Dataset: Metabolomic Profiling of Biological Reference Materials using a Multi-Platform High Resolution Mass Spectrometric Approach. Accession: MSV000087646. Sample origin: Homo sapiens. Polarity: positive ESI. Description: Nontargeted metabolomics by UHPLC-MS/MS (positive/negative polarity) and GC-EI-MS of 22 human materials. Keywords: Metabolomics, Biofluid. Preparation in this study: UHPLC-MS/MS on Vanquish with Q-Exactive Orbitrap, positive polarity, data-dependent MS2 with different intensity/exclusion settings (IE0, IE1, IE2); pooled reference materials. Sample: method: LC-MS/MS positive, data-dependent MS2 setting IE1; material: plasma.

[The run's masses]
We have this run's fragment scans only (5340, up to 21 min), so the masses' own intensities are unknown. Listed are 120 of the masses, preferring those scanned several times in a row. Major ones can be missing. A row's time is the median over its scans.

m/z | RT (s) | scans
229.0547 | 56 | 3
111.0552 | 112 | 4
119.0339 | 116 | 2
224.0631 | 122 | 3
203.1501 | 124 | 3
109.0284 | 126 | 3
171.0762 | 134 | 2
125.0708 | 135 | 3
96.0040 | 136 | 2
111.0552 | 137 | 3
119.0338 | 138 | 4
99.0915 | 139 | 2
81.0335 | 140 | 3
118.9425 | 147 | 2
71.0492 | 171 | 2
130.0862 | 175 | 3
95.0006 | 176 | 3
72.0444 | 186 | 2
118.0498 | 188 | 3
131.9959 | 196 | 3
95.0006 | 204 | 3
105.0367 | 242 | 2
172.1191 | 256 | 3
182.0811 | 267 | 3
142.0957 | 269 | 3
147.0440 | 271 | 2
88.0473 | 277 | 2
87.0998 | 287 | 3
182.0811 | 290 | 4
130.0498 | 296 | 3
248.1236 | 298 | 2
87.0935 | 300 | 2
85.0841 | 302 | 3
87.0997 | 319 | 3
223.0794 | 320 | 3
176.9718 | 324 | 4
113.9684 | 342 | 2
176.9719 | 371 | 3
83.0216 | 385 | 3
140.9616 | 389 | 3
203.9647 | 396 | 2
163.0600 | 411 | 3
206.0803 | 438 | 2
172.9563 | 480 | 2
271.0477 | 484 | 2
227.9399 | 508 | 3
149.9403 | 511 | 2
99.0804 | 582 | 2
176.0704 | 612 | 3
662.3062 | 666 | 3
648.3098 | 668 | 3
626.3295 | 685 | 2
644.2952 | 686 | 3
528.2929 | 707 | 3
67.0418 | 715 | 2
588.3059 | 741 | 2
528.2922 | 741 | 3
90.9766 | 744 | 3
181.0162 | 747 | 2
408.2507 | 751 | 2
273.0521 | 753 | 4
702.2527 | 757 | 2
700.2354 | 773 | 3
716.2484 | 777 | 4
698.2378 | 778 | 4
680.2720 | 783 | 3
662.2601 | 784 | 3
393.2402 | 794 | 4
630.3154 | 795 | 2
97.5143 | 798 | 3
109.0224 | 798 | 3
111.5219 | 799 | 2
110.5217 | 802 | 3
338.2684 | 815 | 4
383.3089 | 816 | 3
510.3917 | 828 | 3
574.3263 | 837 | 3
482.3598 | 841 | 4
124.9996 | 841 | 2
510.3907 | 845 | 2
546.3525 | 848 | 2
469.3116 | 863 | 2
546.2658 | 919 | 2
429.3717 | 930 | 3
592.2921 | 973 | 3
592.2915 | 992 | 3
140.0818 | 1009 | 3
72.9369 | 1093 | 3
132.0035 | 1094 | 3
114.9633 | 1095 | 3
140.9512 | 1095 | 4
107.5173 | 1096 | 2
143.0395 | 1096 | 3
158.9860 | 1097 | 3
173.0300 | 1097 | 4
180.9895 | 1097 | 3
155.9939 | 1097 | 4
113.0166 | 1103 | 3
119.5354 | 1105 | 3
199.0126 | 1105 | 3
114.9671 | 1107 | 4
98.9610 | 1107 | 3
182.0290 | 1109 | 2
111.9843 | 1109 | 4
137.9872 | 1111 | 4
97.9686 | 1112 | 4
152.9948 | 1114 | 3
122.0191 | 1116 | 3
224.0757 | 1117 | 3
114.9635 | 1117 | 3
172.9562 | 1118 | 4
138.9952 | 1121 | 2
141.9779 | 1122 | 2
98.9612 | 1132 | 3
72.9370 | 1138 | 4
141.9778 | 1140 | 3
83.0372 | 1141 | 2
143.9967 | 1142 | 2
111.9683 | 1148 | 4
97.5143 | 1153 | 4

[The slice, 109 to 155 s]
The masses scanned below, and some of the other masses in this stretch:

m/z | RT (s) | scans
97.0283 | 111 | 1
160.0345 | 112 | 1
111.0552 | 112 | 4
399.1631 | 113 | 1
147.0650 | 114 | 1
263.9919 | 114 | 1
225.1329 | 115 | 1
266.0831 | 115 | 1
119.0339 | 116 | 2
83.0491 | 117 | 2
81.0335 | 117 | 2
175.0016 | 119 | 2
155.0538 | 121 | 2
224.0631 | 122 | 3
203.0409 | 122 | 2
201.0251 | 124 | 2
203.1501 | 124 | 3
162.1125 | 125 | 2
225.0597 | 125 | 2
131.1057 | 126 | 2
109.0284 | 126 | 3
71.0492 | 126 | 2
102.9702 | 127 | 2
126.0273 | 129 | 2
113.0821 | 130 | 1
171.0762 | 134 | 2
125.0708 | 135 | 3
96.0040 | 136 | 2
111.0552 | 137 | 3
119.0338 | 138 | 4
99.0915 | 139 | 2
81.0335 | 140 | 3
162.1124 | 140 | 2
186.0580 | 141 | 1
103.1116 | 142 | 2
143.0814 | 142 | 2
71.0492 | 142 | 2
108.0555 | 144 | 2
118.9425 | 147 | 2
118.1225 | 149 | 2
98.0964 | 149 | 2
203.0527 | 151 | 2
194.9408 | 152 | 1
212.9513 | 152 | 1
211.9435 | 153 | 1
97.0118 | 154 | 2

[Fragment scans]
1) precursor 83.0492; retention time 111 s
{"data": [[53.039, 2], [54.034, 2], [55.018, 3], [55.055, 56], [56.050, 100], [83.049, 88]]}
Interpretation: Ion C5H7O+, likely [M+H]+ of C5H6O; structure open.

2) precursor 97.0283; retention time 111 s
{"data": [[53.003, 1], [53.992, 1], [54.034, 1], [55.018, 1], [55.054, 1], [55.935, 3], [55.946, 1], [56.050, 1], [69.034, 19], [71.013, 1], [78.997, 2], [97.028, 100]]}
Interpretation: Ion C5H5O2+, likely [M+H]+ of C5H4O2; structure open. Estimated probability 0.75.
Possible structures for C5H4O2 [M+H]+ (probability): 4-Pyrone, O=c1ccocc1, p=42%; Furfural, O=Cc1ccco1, p=8%; pent-4-yne-2,3-dione, C#CC(=O)C(C)=O, p=3%; 2-Pyrone, O=c1cccco1, p=3%; not listed, p=44%
Fragment ions: 97.028 precursor; 71.013 C3H3O2+ (C2H2 lost); 69.034 C4H5O+ (CO lost); 53.003 C3HO+ (C2H4O lost)

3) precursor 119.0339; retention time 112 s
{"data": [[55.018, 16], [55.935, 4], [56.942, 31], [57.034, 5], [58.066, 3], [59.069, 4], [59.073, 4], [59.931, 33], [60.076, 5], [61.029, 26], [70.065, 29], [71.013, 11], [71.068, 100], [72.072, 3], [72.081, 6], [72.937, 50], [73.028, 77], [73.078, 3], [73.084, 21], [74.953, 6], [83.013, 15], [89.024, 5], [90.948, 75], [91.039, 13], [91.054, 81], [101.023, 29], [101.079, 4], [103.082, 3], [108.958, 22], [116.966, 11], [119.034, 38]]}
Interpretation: Neutral losses: H2O to 101.023, 2 H2O to 83.013, CH2O2 to 73.028, CH2O2 + H2O to 55.018. Fragments with one fitting formula: 101.023 C4H5O3+, 91.039 C3H7O3+, 73.028 C3H5O2+, 71.013 C3H3O2+, 61.029 C2H5O2+, 55.018 C3H3O+.

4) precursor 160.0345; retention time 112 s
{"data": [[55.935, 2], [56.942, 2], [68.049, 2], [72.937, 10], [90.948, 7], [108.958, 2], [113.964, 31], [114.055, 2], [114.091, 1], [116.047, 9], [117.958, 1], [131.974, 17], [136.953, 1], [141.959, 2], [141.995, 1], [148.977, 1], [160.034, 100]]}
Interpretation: Reads as inorganic or metal-containing ion. Estimated probability 0.80.

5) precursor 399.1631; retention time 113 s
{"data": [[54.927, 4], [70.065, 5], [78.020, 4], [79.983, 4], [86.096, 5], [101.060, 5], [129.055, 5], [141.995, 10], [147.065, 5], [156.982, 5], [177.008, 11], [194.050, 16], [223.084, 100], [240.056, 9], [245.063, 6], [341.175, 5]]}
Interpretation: Fragments with one fitting formula: 147.065 C6H11O4+, 129.055 C6H9O3+, 86.096 C5H12N+, 70.065 C4H8N+.

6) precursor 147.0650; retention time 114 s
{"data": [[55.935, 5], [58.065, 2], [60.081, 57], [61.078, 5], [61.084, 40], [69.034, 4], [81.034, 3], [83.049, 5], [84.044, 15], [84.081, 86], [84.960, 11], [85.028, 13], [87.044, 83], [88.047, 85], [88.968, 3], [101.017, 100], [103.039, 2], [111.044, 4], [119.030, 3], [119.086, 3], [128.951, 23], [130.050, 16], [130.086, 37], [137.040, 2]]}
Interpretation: Neutral losses: C2H4O2 to 87.044. Fragments with one fitting formula: 87.044 C4H7O2+, 85.028 C4H5O2+, 84.081 C5H10N+, 84.044 C4H6NO+, 83.049 C5H7O+.

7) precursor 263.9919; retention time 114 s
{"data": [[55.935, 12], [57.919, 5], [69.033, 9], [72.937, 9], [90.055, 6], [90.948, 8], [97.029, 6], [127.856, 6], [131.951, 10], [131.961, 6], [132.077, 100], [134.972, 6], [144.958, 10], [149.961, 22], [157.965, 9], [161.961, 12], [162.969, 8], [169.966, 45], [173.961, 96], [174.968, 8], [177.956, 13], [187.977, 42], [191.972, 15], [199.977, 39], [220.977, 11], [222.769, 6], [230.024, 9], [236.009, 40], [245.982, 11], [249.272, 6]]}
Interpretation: Reads as inorganic or metal-containing ion. Estimated probability 0.80.

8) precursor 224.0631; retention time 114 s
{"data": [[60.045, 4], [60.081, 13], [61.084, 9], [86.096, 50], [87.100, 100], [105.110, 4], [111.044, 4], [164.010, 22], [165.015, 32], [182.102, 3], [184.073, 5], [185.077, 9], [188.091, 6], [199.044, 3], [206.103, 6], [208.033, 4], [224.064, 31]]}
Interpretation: Fragments with one fitting formula: 60.081 C3H10N+.

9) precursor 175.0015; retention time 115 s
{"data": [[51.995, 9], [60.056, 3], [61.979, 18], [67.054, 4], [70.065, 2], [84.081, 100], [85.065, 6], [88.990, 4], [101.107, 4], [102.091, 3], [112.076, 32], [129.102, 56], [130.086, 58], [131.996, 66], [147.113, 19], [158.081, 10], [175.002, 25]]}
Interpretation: Neutral losses: HNCO to 131.996.

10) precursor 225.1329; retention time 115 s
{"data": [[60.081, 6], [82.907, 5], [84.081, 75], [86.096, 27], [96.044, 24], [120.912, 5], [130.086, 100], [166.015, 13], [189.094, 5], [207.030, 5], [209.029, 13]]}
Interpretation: Fragments with one fitting formula: 130.086 C6H12NO2+, 96.044 C5H6NO+, 86.096 C5H12N+, 84.081 C5H10N+, 60.081 C3H10N+.

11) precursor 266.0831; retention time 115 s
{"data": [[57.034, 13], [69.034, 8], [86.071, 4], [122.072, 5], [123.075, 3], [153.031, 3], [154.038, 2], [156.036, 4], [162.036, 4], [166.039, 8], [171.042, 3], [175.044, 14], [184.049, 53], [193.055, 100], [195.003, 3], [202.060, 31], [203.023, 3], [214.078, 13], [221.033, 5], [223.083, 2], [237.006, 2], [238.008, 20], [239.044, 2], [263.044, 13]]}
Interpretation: Fragments with one fitting formula: 69.034 C4H5O+, 57.034 C3H5O+.

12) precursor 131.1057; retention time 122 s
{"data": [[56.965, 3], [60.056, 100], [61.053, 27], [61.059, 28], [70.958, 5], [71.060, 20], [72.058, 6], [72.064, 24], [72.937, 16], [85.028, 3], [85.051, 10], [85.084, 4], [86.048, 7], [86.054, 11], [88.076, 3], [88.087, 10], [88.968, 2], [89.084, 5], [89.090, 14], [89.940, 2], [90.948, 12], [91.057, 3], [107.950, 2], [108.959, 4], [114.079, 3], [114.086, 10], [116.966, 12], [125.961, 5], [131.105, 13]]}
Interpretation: Fragments with one fitting formula: 88.087 C3H10N3+, 71.060 C3H7N2+.

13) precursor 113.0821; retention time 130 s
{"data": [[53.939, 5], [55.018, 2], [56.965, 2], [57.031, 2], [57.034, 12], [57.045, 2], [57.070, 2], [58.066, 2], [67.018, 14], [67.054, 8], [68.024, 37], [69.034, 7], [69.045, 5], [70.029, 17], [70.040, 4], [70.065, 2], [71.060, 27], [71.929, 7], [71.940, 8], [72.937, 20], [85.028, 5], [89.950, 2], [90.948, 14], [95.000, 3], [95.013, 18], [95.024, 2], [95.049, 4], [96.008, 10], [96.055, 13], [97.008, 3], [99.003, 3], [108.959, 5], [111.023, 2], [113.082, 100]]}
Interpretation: Ion C4H9N4+, likely [M+H]+ of C4H8N4; structure open.

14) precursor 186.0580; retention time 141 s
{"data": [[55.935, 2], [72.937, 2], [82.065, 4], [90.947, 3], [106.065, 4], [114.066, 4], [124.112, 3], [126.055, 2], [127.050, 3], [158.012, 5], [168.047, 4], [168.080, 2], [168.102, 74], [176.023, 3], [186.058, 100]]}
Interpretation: Fragments with one fitting formula: 114.066 C4H8N3O+, 106.065 C7H8N+, 82.065 C5H8N+.

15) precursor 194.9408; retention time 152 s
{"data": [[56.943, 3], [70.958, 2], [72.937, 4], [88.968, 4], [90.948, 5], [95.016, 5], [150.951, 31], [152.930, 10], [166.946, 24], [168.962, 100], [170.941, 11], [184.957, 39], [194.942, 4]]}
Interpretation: Reads as inorganic or metal-containing ion. Estimated probability 0.65.

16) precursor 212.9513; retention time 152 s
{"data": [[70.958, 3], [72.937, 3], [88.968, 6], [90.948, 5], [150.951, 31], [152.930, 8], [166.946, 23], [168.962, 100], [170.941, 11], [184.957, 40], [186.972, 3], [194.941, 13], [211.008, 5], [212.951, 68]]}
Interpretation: Reads as inorganic or metal-containing ion. Estimated probability 0.65.

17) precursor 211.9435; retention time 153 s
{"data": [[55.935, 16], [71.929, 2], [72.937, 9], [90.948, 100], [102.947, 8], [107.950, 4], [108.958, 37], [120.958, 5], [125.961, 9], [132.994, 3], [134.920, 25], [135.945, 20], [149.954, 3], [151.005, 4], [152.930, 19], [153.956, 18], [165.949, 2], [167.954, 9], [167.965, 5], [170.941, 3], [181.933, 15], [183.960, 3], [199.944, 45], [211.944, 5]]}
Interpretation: Reads as inorganic or metal-containing ion. Estimated probability 0.80.

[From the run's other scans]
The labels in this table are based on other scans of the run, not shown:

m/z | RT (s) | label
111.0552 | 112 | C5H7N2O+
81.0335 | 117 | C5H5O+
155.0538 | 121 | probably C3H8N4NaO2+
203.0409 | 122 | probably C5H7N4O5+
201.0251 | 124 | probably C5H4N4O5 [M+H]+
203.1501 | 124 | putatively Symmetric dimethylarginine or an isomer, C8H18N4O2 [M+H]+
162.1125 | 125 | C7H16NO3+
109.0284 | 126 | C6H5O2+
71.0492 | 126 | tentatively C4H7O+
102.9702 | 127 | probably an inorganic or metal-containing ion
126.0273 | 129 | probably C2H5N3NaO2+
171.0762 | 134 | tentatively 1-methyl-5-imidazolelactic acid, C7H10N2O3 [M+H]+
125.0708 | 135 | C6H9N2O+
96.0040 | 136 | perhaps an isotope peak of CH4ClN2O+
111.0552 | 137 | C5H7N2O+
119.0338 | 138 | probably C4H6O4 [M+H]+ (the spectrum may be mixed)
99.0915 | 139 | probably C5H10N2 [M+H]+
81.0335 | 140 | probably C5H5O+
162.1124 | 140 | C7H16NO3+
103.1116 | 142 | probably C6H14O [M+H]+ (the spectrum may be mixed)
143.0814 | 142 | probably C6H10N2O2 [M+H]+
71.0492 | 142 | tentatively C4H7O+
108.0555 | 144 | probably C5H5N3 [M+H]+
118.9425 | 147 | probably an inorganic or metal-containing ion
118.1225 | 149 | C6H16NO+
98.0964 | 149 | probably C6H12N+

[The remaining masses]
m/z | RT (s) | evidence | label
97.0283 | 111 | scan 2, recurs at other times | probably C5H4O2 [M+H]+ (perhaps background, or a peak's tail)
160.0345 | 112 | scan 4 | probably an inorganic or metal-containing ion
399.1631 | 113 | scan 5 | unlabelled
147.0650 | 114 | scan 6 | unlabelled
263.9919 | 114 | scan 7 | probably an inorganic or metal-containing ion
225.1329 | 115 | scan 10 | unlabelled
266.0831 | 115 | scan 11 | unlabelled
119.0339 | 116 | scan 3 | unlabelled
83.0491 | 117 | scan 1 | probably C5H6O [M+H]+
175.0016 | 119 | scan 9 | unlabelled
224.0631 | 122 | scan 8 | unlabelled
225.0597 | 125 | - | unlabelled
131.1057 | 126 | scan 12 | unlabelled
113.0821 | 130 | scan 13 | probably C4H8N4 [M+H]+
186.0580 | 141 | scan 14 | unlabelled
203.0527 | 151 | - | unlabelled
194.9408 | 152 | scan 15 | probably an inorganic or metal-containing ion
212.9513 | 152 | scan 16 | probably an inorganic or metal-containing ion
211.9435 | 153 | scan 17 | probably an inorganic or metal-containing ion
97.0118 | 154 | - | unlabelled